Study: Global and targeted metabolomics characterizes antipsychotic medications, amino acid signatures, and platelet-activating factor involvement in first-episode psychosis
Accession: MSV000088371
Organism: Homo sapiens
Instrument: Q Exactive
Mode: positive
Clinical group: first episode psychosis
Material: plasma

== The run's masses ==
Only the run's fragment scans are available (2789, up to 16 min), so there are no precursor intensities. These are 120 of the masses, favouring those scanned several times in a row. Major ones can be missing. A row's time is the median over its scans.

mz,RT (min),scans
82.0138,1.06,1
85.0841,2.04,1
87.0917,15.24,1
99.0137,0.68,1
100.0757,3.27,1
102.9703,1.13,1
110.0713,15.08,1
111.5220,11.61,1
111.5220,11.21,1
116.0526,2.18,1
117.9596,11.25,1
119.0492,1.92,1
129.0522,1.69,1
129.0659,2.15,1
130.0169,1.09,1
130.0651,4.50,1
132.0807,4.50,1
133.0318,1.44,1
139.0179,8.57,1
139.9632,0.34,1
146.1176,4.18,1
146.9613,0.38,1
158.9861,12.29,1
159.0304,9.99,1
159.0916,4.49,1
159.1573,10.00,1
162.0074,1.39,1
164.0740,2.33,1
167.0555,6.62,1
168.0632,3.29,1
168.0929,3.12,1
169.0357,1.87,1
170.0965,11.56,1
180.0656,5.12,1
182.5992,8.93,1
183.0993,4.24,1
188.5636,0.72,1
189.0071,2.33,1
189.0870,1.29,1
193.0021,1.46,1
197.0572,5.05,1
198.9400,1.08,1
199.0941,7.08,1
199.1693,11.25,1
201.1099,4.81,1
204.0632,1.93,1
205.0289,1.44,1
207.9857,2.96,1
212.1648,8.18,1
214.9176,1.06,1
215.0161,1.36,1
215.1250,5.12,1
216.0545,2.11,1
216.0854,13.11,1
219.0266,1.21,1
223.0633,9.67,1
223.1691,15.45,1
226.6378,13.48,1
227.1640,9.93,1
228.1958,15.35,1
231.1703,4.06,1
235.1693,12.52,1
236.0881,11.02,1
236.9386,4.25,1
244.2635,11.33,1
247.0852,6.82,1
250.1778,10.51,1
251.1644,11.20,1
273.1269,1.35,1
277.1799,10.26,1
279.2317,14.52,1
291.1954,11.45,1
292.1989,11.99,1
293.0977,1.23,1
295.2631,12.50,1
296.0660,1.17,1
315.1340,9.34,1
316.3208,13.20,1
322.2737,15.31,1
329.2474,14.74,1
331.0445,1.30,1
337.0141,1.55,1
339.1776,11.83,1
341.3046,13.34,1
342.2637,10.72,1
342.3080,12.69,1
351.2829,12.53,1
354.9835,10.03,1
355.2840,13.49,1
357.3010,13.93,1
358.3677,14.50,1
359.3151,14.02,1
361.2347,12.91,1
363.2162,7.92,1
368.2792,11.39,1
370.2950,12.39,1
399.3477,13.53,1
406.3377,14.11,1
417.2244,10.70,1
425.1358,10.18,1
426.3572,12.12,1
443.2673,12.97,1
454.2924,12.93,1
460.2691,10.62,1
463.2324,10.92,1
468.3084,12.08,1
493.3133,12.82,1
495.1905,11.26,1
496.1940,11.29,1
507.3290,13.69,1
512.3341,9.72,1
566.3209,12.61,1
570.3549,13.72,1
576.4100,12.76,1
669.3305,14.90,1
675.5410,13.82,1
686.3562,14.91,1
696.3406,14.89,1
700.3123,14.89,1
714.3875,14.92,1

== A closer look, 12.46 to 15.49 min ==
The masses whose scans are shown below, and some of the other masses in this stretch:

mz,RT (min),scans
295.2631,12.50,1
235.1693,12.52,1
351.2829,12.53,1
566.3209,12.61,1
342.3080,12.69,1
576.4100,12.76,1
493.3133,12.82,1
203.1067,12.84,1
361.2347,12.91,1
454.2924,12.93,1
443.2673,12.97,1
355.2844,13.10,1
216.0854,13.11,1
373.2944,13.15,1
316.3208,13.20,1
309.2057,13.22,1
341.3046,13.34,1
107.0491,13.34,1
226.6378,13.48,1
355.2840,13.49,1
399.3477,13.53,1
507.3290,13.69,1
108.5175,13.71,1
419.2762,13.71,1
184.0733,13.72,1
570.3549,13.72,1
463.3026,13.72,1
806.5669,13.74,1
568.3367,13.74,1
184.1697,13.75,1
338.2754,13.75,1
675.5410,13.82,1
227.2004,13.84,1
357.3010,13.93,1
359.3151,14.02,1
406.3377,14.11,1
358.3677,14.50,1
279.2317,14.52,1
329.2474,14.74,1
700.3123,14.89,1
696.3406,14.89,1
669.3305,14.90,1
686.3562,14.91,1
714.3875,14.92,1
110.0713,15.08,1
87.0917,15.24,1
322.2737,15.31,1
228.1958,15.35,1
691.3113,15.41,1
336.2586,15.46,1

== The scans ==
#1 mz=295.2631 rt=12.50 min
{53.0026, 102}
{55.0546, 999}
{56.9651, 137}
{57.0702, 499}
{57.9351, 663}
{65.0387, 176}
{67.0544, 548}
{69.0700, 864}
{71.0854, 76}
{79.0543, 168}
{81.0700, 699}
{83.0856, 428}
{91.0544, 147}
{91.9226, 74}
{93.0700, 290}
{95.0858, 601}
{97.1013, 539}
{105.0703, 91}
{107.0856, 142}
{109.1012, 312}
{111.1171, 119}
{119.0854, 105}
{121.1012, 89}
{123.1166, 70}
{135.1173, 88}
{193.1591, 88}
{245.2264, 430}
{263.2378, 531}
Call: The ion is C19H35O2+. Confidence 1.00.
Peaks:
263.2378 C18H31O+ loss of CH4O
245.2264 C18H29+
193.1591 C13H21O+
135.1173 C10H15+
123.1166 C9H15+
121.1012 C9H13+
119.0854 C9H11+
111.1171 C8H15+
109.1012 C8H13+
107.0856 C8H11+
105.0703 C8H9+
97.1013 C7H13+
95.0858 C7H11+
93.0700 C7H9+
91.0544 C7H7+
83.0856 C6H11+
81.0700 C6H9+
79.0543 C6H7+
71.0854 C5H11+
69.0700 C5H9+
67.0544 C5H7+
65.0387 C5H5+
57.0702 C4H9+
55.0546 C4H7+
53.0026 C3HO+

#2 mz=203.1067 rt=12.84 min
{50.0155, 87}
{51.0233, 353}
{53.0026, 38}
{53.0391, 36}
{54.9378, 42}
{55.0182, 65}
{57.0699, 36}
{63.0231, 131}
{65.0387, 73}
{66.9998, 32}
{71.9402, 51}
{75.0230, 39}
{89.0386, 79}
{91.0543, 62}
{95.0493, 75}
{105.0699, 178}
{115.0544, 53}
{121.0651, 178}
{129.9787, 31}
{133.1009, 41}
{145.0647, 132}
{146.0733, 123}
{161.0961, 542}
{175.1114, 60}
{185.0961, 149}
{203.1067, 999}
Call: The ion is C13H15O2+. Confidence 0.99.
Peaks:
203.1067 C13H15O2+ precursor
185.0961 C13H13O+ loss of H2O
175.1114 C12H15O+ loss of CO
161.0961 C11H13O+ loss of C2H2O
146.0733 C10H10O+•
145.0647 C10H9O+ loss of C3H6O
133.1009 C10H13+ loss of C3H2O2
121.0651 C8H9O+ loss of C5H6O
115.0544 C9H7+ loss of C4H8O2
105.0699 C8H9+ loss of C5H6O2
95.0493 C6H7O+
91.0543 C7H7+
89.0386 C7H5+
65.0387 C5H5+
63.0231 C5H3+
57.0699 C4H9+
55.0182 C3H3O+
53.0391 C4H5+
53.0026 C3HO+
51.0233 C4H3+
50.0155 C4H2+•

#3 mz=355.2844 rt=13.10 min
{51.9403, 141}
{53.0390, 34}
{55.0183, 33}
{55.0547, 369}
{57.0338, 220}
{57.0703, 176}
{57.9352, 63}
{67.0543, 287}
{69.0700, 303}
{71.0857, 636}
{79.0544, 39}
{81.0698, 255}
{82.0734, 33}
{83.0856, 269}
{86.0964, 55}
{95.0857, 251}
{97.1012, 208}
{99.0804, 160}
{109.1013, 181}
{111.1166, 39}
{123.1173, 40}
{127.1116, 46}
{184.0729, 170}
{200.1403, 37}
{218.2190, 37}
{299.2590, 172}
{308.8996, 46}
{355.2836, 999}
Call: The ion is C21H39O4+. Confidence 0.98.
Peaks:
355.2836 C21H39O4+ precursor
299.2590 C18H35O3+ loss of C3H4O
127.1116 C8H15O+
123.1173 C9H15+
111.1166 C8H15+
109.1013 C8H13+
99.0804 C6H11O+
97.1012 C7H13+
95.0857 C7H11+
83.0856 C6H11+
81.0698 C6H9+
79.0544 C6H7+
71.0857 C5H11+
69.0700 C5H9+
67.0543 C5H7+
57.0703 C4H9+
57.0338 C3H5O+
55.0547 C4H7+
55.0183 C3H3O+
53.0390 C4H5+

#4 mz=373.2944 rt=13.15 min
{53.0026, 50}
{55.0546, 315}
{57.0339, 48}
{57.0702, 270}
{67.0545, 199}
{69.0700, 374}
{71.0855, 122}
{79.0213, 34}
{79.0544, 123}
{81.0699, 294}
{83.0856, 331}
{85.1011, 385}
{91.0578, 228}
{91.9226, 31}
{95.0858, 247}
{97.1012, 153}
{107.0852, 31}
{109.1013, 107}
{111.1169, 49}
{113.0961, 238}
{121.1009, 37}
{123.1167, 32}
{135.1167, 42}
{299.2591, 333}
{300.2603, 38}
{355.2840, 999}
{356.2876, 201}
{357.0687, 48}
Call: Likely the lipid MG 18:1;O (C21H40O5, [M+H]+). Confidence 0.87.
Peaks:
355.2840 C21H39O4+ loss of H2O
299.2591 C18H35O3+ loss of C3H6O2
135.1167 C10H15+
113.0961 C7H13O+
111.1169 C8H15+
109.1013 C8H13+
97.1012 C7H13+
95.0858 C7H11+
85.1011 C6H13+
83.0856 C6H11+
81.0699 C6H9+
79.0544 C6H7+
71.0855 C5H11+
69.0700 C5H9+
67.0545 C5H7+
57.0702 C4H9+
57.0339 C3H5O+
55.0546 C4H7+
53.0026 C3HO+

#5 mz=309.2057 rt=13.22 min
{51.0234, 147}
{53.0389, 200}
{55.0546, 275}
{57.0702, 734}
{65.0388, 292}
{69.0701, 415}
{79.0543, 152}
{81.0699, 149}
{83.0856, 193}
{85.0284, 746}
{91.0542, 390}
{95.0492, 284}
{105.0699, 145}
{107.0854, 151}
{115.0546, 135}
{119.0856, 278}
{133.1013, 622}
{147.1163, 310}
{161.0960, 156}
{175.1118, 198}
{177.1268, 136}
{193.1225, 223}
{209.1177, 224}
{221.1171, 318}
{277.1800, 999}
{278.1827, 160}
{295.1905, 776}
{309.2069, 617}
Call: Likely formula C18H28O4 ([M+H]+, ion C18H29O4+). Confidence 0.95.
Peaks:
309.2069 C18H29O4+ precursor
295.1905 C17H27O4+ loss of CH2
277.1800 C17H25O3+ loss of CH4O
221.1171 C13H17O3+ loss of C5H12O
209.1177 C12H17O3+
193.1225 C12H17O2+
177.1268 C12H17O+
175.1118 C12H15O+
161.0960 C11H13O+
147.1163 C11H15+
133.1013 C10H13+
119.0856 C9H11+
115.0546 C9H7+
107.0854 C8H11+
105.0699 C8H9+
95.0492 C6H7O+
91.0542 C7H7+
85.0284 C4H5O2+
83.0856 C6H11+
81.0699 C6H9+
79.0543 C6H7+
69.0701 C5H9+
65.0388 C5H5+
57.0702 C4H9+
55.0546 C4H7+
53.0389 C4H5+
51.0234 C4H3+

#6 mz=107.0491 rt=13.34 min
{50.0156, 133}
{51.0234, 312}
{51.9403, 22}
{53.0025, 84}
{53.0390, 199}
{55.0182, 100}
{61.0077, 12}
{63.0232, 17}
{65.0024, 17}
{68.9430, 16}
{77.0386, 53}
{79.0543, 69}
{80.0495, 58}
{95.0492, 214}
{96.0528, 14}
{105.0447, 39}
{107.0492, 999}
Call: The ion is C7H7O+. Confidence 1.00.
Peaks:
79.0543 C6H7+ loss of CO
77.0386 C6H5+ loss of CH2O
65.0024 C4HO+ loss of C3H6
63.0232 C5H3+ loss of C2H4O
55.0182 C3H3O+ loss of C4H4
53.0390 C4H5+ loss of C3H2O
53.0025 C3HO+ loss of C4H6
51.0234 C4H3+ loss of C3H4O
50.0156 C4H2+•

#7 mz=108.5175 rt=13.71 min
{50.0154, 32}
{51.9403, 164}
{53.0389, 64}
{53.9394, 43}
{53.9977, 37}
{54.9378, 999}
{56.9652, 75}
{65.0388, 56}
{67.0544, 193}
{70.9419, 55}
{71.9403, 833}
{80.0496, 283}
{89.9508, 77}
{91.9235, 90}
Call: Reads as inorganic or metal-containing ion. Confidence 0.80.

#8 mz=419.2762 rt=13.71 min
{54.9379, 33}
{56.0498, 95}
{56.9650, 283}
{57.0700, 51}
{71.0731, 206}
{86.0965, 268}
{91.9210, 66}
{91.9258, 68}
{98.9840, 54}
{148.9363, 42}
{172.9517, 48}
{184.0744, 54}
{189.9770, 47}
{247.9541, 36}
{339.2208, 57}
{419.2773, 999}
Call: Small ions: 86.0965 C5H12N+, 57.0700 C4H9+, 56.0498 C3H6N+. No formula scored well. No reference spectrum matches.

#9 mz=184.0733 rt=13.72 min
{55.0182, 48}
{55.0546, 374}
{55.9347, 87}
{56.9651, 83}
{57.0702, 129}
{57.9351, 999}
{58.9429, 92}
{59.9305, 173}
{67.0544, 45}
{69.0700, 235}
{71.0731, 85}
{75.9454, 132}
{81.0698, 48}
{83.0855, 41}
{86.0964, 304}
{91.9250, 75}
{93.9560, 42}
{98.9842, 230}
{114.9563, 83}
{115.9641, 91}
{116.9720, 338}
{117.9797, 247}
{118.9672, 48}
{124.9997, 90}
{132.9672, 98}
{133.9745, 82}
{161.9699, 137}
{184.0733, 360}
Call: The ion is C5H15NO4P+. A better scan would help confirm this.

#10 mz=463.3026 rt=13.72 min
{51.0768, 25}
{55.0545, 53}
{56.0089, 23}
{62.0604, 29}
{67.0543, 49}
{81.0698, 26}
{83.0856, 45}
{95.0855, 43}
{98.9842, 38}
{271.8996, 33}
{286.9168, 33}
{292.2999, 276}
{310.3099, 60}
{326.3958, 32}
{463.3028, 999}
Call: Small ions: 95.0855 C7H11+, 83.0856 C6H11+, 81.0698 C6H9+, 67.0543 C5H7+, 62.0604 C2H8NO+, 55.0545 C4H7+. No formula scored well. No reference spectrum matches.

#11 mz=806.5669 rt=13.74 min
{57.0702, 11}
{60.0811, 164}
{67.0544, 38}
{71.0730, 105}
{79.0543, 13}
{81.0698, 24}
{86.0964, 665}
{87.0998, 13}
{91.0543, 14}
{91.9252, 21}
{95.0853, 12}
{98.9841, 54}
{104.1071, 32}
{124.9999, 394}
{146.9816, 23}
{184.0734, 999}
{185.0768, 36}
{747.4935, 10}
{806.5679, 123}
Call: Likely the lipid PC 38:6 (C46H80NO8P, [M+H]+). Confidence 0.81.
Peaks:
806.5679 C46H81NO8P+ precursor
184.0734 C5H15NO4P+
124.9999 C2H6O4P+
98.9841 H4O4P+
86.0964 C5H12N+
60.0811 C3H10N+

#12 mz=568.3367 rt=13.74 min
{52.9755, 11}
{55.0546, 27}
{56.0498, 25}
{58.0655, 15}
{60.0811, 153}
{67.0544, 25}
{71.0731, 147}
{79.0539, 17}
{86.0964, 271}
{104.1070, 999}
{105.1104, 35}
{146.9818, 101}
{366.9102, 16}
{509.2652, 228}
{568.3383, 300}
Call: Tentatively the lipid LPC 20:3 (C28H52NO7P, [M+Na]+). Confidence 0.64.
Peaks:
568.3383 C28H52NNaO7P+ precursor
509.2652 C25H43NaO7P+ loss of C3H9N
146.9818 C2H5NaO4P+
104.1070 C5H14NO+
86.0964 C5H12N+
60.0811 C3H10N+

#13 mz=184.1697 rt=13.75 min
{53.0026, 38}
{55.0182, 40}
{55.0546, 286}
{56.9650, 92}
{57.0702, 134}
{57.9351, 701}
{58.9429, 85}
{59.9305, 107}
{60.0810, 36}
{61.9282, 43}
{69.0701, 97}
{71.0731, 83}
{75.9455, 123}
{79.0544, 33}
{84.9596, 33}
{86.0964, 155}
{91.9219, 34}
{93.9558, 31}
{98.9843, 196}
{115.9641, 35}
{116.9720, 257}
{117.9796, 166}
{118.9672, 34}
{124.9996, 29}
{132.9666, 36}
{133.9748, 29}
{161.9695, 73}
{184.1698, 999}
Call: Ion formula probably C11H22NO+.

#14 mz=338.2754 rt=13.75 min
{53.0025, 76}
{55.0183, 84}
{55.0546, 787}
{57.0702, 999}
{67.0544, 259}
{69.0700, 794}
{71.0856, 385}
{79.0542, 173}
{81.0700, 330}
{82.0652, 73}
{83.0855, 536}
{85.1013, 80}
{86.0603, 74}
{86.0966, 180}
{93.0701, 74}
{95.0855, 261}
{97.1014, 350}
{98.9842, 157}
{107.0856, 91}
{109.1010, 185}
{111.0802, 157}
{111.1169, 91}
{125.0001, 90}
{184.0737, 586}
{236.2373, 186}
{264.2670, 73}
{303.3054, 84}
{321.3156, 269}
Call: Small ions: 111.1169 C8H15+, 109.1010 C8H13+, 107.0856 C8H11+, 97.1014 C7H13+, 95.0855 C7H11+, 93.0701 C7H9+, 86.0966 C5H12N+, 86.0603 C4H8NO+, 85.1013 C6H13+, 83.0855 C6H11+, 82.0652 C5H8N+, 81.0700 C6H9+, 79.0542 C6H7+, 71.0856 C5H11+, 69.0700 C5H9+, 67.0544 C5H7+, 57.0702 C4H9+, 55.0546 C4H7+, 55.0183 C3H3O+. No formula scored well. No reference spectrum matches.

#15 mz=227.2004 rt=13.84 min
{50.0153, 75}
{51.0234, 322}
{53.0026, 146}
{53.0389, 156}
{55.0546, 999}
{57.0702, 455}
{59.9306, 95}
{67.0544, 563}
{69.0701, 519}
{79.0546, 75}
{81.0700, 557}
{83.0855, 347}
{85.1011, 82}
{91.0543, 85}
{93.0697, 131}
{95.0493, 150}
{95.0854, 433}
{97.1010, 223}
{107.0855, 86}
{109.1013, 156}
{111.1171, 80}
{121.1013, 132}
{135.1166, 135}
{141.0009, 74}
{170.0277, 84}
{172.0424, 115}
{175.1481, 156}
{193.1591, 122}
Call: Likely formula C14H26O2 ([M+H]+, ion C14H27O2+). Confidence 0.92.
Peaks:
193.1591 C13H21O+
175.1481 C13H19+
121.1013 C9H13+
111.1171 C8H15+
109.1013 C8H13+
107.0855 C8H11+
97.1010 C7H13+
95.0854 C7H11+
95.0493 C6H7O+
93.0697 C7H9+
91.0543 C7H7+
85.1011 C6H13+
83.0855 C6H11+
81.0700 C6H9+
79.0546 C6H7+
69.0701 C5H9+
67.0544 C5H7+
57.0702 C4H9+
55.0546 C4H7+
53.0389 C4H5+
53.0026 C3HO+
51.0234 C4H3+

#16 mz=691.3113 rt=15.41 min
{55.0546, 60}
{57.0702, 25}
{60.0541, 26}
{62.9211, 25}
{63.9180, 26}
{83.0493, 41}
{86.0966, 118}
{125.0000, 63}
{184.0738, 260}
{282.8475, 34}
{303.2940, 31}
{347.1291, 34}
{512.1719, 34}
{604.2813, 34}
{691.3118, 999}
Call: Small ions: 86.0966 C5H12N+, 83.0493 C5H7O+, 57.0702 C4H9+, 55.0546 C4H7+. No formula scored well. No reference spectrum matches.

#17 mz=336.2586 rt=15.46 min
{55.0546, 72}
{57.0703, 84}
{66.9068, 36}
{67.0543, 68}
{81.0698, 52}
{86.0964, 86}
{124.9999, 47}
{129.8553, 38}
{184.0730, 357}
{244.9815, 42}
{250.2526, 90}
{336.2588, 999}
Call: Small ions: 86.0964 C5H12N+, 81.0698 C6H9+, 67.0543 C5H7+, 57.0703 C4H9+, 55.0546 C4H7+. No formula scored well. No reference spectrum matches.

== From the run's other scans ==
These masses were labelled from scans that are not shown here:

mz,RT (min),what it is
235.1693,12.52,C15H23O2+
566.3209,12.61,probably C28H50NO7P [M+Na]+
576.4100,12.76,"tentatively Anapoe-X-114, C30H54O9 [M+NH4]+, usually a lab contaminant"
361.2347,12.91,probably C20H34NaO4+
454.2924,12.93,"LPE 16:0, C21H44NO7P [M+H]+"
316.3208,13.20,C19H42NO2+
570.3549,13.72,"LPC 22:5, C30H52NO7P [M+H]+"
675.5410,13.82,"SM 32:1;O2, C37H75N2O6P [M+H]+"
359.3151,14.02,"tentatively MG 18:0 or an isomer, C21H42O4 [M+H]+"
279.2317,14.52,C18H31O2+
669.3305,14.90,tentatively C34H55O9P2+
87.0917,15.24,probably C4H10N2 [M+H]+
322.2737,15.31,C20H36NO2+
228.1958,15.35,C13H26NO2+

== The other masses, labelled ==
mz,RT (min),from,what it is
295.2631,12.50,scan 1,C19H35O2+
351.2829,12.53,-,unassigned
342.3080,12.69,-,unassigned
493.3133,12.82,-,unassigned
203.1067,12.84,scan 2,C13H15O2+
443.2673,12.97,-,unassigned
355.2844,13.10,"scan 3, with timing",probably [M+H-H2O]+ of the molecule that gives 373.2944 (likely MG 18:1;O)
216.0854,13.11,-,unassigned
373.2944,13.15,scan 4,"likely MG 18:1;O, C21H40O5 [M+H]+"
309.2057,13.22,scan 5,probably C18H28O4 [M+H]+
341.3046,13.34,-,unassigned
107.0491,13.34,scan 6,C7H7O+
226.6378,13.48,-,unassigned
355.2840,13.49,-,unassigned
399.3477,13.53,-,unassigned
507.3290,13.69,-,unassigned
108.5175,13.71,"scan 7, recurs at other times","probably an inorganic or metal-containing ion (perhaps background, or a peak's tail)"
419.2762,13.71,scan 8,unassigned
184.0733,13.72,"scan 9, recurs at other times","probably C5H15NO4P+ (perhaps background, or a peak's tail)"
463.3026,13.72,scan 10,unassigned
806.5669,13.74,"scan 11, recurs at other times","likely PC 38:6, C46H80NO8P [M+H]+ (perhaps background, or a peak's tail)"
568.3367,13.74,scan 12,"tentatively LPC 20:3, C28H52NO7P [M+Na]+"
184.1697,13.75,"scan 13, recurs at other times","tentatively C11H22NO+ (perhaps background, or a peak's tail)"
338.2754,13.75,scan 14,unassigned
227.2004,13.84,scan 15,probably C14H26O2 [M+H]+
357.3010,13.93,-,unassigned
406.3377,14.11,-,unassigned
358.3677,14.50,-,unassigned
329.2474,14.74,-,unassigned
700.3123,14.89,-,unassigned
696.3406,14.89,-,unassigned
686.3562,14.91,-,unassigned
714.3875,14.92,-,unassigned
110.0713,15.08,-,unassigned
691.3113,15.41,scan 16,unassigned
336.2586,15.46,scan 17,unassigned

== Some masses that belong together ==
- At 13.15 min, 2 masses probably come from one molecule, likely MG 18:1;O (C21H40O5): 373.2944 [M+H]+ and 355.2844 [M+H-H2O]+.